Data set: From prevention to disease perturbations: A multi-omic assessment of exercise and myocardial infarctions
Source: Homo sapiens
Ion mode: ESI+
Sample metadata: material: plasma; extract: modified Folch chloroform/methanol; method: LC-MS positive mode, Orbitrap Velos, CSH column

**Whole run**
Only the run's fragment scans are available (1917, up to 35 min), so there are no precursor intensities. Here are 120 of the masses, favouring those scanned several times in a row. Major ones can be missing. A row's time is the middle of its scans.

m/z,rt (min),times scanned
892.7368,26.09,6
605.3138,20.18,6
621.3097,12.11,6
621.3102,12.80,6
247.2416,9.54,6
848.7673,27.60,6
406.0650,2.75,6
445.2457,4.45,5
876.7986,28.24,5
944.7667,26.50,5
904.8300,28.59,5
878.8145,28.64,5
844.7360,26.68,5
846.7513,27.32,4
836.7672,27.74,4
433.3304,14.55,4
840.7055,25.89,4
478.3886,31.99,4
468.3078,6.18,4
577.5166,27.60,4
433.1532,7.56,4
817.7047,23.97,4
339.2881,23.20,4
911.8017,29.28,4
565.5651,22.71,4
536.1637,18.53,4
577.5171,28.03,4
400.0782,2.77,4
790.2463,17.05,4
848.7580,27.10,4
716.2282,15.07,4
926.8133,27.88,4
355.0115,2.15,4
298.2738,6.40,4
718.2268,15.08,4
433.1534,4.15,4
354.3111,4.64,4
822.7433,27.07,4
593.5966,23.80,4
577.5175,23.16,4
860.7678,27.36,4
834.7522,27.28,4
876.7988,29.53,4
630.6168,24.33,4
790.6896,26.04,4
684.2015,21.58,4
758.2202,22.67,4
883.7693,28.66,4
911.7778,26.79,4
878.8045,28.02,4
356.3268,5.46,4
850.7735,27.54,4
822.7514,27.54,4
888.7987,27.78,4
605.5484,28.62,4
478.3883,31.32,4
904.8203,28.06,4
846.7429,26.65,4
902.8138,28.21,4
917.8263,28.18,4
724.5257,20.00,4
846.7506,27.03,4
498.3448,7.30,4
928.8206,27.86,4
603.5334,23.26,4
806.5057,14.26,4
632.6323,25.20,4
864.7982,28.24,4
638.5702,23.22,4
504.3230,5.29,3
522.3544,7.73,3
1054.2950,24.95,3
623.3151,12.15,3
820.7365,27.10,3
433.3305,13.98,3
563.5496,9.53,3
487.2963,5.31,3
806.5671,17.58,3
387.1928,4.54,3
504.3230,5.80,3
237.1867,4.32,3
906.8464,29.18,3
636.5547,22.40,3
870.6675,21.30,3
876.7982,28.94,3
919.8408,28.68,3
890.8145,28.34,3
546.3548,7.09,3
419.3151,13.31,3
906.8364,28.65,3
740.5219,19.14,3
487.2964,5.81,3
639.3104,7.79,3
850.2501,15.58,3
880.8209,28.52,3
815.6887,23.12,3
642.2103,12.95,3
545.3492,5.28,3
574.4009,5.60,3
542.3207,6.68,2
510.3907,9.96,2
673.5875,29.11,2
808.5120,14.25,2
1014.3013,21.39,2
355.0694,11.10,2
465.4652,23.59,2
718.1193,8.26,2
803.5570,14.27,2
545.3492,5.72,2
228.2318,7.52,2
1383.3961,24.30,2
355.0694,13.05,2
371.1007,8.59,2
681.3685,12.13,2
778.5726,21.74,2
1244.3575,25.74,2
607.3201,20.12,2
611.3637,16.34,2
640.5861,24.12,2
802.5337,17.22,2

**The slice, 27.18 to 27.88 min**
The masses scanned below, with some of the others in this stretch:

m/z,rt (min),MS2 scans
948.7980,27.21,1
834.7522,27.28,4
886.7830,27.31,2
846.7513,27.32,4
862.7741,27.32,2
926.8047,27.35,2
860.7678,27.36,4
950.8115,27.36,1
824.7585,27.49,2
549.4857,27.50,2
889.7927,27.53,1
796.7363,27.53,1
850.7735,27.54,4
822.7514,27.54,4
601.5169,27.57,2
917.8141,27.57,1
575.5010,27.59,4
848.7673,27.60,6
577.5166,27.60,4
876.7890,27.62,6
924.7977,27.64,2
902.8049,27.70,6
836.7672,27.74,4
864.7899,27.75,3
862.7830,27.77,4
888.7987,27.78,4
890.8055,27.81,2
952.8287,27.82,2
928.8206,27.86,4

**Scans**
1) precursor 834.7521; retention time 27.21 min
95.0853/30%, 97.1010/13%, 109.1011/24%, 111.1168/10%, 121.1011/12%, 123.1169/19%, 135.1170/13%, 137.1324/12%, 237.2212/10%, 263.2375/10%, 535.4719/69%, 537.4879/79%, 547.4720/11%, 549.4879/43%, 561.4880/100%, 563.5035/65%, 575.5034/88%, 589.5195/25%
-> triacylglycerol; TG 49:2; C52H96O6; [M+NH4]+.
Peak formulas, by exact mass: 95.0853 = C7H11+ | 97.1010 = C7H13+ | 109.1011 = C8H13+ | 111.1168 = C8H15+ | 121.1011 = C9H13+ | 123.1169 = C9H15+ | 135.1170 = C10H15+ | 137.1324 = C10H17+ | 237.2212 = C16H29O+ | 263.2375 = C18H31O+ | 535.4719 = C34H63O4+ | 537.4879 = C34H65O4+ | 547.4720 = C35H63O4+ | 549.4879 = C35H65O4+ | 561.4880 = C36H65O4+ | 563.5035 = C36H67O4+ | 575.5034 = C37H67O4+ | 589.5195 = C38H69O4+

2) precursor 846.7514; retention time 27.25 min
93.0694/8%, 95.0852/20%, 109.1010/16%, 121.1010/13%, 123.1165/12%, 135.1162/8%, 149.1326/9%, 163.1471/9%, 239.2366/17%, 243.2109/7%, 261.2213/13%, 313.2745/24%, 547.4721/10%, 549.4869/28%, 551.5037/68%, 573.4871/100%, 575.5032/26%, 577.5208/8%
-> [M+NH4]+ of TG 50:3, C53H96O6 (rule-based lipid annotation).
Peak formulas, by exact mass: 93.0694 = C7H9+ | 95.0852 = C7H11+ | 109.1010 = C8H13+ | 121.1010 = C9H13+ | 123.1165 = C9H15+ | 135.1162 = C10H15+ | 149.1326 = C11H17+ | 239.2366 = C16H31O+ | 243.2109 = C18H27+ | 261.2213 = C18H29O+ | 313.2745 = C19H37O3+ | 547.4721 = C35H63O4+ | 549.4869 = C35H65O4+ | 551.5037 = C35H67O4+ | 573.4871 = C37H65O4+ | 575.5032 = C37H67O4+ | 577.5208 = C37H69O4+

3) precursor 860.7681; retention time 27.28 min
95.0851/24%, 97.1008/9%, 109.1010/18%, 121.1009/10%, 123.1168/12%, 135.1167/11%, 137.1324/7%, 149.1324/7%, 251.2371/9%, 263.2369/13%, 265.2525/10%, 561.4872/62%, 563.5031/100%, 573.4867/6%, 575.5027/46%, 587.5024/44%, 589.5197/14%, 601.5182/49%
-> [M+NH4]+ of TG 51:3, C54H98O6 (rule-based lipid annotation).
Peak formulas, by exact mass: 95.0851 = C7H11+ | 97.1008 = C7H13+ | 109.1010 = C8H13+ | 121.1009 = C9H13+ | 123.1168 = C9H15+ | 135.1167 = C10H15+ | 137.1324 = C10H17+ | 149.1324 = C11H17+ | 251.2371 = C17H31O+ | 263.2369 = C18H31O+ | 265.2525 = C18H33O+ | 561.4872 = C36H65O4+ | 563.5031 = C36H67O4+ | 573.4867 = C37H65O4+ | 575.5027 = C37H67O4+ | 587.5024 = C38H67O4+ | 589.5197 = C38H69O4+ | 601.5182 = C39H69O4+

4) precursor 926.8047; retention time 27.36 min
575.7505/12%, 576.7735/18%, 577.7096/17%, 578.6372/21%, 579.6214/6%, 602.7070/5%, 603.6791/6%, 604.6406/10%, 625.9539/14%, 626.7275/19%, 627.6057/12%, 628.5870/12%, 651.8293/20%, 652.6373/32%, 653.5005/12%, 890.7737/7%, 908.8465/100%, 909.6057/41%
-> Ion formula probably C59H106NO6+. The selected precursor is its M+2 isotope peak.

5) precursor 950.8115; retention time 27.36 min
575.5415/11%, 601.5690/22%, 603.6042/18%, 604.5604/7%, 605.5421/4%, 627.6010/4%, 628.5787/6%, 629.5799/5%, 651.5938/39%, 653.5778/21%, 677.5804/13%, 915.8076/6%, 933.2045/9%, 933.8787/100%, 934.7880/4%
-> Ion formula probably C61H106NO6+. The selected precursor is its M+2 isotope peak.

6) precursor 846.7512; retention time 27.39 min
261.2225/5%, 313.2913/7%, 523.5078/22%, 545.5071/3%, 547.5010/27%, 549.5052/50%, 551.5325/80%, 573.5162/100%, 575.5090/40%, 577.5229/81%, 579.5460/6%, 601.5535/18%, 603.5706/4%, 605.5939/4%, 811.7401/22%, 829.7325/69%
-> Composition C53H100NO6+; not identified further.

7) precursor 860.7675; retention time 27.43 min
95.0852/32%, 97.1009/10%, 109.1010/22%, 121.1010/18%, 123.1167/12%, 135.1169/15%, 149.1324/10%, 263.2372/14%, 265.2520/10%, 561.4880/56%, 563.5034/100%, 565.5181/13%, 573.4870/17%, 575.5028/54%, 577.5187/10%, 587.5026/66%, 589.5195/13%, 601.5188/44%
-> [M+NH4]+ of TG 51:3, C54H98O6 (rule-based lipid annotation).
Peak formulas, by exact mass: 95.0852 = C7H11+ | 97.1009 = C7H13+ | 109.1010 = C8H13+ | 121.1010 = C9H13+ | 123.1167 = C9H15+ | 135.1169 = C10H15+ | 149.1324 = C11H17+ | 263.2372 = C18H31O+ | 265.2520 = C18H33O+ | 561.4880 = C36H65O4+ | 563.5034 = C36H67O4+ | 565.5181 = C36H69O4+ | 573.4870 = C37H65O4+ | 575.5028 = C37H67O4+ | 577.5187 = C37H69O4+ | 587.5026 = C38H67O4+ | 589.5195 = C38H69O4+ | 601.5188 = C39H69O4+

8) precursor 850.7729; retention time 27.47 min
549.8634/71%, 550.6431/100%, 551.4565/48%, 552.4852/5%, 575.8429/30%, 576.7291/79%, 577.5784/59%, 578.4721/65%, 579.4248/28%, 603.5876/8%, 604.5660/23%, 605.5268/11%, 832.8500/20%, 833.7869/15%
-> Ion formula probably C53H102NO6+. The selected precursor is its M+2 isotope peak.

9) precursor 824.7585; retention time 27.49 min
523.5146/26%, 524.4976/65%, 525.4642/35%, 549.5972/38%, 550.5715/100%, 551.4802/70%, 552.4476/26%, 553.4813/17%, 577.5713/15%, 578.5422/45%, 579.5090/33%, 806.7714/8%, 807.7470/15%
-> Ion formula probably C51H100NO6+. The selected precursor is its M+2 isotope peak.

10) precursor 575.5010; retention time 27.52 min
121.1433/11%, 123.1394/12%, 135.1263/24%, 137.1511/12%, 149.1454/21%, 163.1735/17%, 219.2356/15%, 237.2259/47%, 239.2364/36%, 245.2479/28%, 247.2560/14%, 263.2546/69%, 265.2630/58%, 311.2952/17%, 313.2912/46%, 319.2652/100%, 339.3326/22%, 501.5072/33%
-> Ion formula probably C37H67O4+.

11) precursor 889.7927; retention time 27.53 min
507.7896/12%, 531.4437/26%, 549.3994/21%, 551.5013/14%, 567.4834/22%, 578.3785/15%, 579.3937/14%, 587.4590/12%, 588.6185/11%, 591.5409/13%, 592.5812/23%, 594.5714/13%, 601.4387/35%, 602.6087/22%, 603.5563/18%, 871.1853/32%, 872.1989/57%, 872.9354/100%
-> Ion formula probably C55H105N2O6+. Another ion of the same compound would help confirm this.

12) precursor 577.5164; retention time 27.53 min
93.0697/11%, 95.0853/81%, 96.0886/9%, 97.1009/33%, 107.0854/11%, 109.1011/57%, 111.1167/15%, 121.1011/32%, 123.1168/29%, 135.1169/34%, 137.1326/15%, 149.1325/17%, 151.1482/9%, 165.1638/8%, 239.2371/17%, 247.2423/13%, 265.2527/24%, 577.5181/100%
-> Composition C37H69O4+; not identified further. Estimated probability 1.00.
Peak formulas, by exact mass: 93.0697 = C7H9+ | 95.0853 = C7H11+ | 97.1009 = C7H13+ | 107.0854 = C8H11+ | 109.1011 = C8H13+ | 111.1167 = C8H15+ | 121.1011 = C9H13+ | 123.1168 = C9H15+ | 135.1169 = C10H15+ | 137.1326 = C10H17+ | 149.1325 = C11H17+ | 151.1482 = C11H19+ | 165.1638 = C12H21+ | 239.2371 = C16H31O+ | 247.2423 = C18H31+ | 265.2527 = C18H33O+ | 577.5181 = precursor

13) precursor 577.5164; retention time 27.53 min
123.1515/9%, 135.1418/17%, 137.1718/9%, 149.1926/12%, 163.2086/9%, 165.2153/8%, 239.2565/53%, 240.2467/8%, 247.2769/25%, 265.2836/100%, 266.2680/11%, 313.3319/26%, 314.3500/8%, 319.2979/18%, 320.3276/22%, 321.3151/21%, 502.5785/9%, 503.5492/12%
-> Composition C37H69O4+; not identified further. A better scan would help confirm this.

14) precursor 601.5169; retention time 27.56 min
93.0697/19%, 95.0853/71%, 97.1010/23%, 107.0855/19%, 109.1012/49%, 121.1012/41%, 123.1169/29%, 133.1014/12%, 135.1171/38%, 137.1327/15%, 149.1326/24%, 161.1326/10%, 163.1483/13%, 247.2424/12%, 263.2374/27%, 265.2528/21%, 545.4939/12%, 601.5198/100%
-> Likely formula C39H70O5 ([M+H-H2O]+, ion C39H69O4+). Estimated probability 0.85.
Peak formulas, by exact mass: 93.0697 = C7H9+ | 95.0853 = C7H11+ | 97.1010 = C7H13+ | 107.0855 = C8H11+ | 109.1012 = C8H13+ | 121.1012 = C9H13+ | 123.1169 = C9H15+ | 133.1014 = C10H13+ | 135.1171 = C10H15+ | 137.1327 = C10H17+ | 149.1326 = C11H17+ | 161.1326 = C12H17+ | 163.1483 = C12H19+ | 247.2424 = C18H31+ | 263.2374 = C18H31O+ | 265.2528 = C18H33O+ | 545.4939 = C36H65O3+ | 601.5198 = precursor

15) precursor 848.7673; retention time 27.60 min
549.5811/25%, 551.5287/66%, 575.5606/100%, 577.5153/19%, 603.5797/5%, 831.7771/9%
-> Composition C53H102NO6+; not identified further. A better scan would help confirm this.

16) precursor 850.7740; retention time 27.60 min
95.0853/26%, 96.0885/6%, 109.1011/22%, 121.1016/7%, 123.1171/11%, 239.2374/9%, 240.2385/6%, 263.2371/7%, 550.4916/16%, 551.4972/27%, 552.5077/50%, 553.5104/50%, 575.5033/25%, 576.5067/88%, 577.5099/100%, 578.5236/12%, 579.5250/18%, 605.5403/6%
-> Composition C53H102NO6+; not identified further. The selected precursor is its M+2 isotope peak.

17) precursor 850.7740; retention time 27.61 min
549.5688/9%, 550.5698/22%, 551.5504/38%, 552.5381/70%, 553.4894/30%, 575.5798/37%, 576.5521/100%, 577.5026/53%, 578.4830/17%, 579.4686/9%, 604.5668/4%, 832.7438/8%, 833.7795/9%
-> Composition C53H102NO6+; not identified further. The selected precursor is its M+2 isotope peak.

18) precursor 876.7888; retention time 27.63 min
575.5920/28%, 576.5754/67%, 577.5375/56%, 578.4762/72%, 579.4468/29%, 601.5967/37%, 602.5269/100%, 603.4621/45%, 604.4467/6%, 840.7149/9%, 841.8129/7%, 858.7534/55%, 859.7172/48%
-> Ion formula probably C55H104NO6+. The selected precursor is its M+2 isotope peak.

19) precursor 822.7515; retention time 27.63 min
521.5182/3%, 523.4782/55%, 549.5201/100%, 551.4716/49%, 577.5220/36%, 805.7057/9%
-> Composition C51H100NO6+; not identified further. A better scan would help confirm this.

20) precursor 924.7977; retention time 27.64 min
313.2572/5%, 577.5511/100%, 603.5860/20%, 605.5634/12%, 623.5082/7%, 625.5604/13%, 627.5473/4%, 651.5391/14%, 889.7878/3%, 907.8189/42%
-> Ion formula probably C59H106NO6+. A better scan would help confirm this.

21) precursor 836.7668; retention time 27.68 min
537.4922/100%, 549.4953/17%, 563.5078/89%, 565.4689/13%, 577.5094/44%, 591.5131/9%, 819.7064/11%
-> Composition C52H102NO6+; not identified further. A better scan would help confirm this.

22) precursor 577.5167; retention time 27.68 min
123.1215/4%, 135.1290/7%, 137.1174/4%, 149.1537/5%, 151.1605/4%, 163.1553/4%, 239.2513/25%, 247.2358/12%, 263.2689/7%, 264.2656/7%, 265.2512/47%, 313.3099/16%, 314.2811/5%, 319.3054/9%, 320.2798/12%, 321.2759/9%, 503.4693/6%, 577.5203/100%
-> Ion formula probably C37H69O4+.

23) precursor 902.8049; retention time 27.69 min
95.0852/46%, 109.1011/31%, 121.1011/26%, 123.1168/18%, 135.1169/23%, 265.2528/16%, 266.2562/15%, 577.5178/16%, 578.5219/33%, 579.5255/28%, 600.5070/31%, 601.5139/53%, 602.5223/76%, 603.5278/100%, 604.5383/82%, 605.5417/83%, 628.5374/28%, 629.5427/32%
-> Composition C57H106NO6+; not identified further. The selected precursor is its M+2 isotope peak.

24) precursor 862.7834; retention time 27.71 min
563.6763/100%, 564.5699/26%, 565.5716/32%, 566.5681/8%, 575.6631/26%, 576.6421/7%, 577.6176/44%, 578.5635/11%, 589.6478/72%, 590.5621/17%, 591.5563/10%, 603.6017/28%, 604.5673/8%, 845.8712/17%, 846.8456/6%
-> Composition C54H104NO6+; not identified further. A better scan would help confirm this.

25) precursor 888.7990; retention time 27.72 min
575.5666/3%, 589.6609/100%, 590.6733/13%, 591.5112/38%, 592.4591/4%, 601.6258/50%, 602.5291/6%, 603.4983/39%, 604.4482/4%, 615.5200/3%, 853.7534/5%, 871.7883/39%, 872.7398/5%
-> Ion formula probably C56H106NO6+.

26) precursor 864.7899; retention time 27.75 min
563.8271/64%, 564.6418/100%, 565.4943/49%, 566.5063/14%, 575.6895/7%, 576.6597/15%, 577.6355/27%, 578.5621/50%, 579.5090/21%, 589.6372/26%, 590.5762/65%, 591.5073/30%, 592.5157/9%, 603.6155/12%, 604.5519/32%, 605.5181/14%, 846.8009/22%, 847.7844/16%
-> Ion formula probably C54H104NO6+. The selected precursor is its M+2 isotope peak.

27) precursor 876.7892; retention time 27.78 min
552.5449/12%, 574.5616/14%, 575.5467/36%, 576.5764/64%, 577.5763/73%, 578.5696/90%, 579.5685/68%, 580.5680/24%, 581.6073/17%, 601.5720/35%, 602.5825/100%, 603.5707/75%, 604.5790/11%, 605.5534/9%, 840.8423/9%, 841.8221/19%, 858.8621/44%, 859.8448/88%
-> Ion formula probably C55H104NO6+. The selected precursor is its M+2 isotope peak.

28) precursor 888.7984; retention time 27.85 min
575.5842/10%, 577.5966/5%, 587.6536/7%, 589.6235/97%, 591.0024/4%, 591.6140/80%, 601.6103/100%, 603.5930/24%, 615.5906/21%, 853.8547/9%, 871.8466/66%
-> Composition C56H106NO6+; not identified further. A better scan would help confirm this.

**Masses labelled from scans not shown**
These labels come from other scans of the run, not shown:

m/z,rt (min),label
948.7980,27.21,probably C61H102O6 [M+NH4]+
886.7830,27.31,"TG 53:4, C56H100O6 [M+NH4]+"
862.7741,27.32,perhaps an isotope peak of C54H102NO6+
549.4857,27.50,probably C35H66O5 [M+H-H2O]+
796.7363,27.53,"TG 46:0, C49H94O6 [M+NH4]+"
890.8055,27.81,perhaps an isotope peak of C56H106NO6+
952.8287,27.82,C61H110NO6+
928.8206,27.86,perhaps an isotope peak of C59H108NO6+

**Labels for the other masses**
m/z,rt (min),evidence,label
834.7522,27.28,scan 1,"TG 49:2, C52H96O6 [M+NH4]+"
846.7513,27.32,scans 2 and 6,"TG 50:3, C53H96O6 [M+NH4]+"
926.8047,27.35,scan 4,perhaps an isotope peak of C59H106NO6+
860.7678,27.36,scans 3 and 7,"TG 51:3, C54H98O6 [M+NH4]+"
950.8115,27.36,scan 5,perhaps an isotope peak of C61H106NO6+
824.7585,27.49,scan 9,perhaps an isotope peak of C51H100NO6+
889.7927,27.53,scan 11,tentatively C55H105N2O6+
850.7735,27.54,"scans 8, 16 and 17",perhaps an isotope peak of C53H102NO6+
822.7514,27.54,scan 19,probably C51H100NO6+
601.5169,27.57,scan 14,probably C39H70O5 [M+H-H2O]+
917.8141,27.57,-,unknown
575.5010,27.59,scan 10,tentatively C37H67O4+
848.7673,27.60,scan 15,probably C53H102NO6+
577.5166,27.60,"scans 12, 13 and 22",C37H69O4+
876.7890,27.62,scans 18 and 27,perhaps an isotope peak of C55H104NO6+
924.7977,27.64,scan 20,tentatively C59H106NO6+
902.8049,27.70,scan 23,perhaps an isotope peak of C57H106NO6+
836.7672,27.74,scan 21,probably C52H102NO6+
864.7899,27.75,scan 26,perhaps an isotope peak of C54H104NO6+
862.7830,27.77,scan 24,probably C54H104NO6+
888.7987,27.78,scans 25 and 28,tentatively C56H106NO6+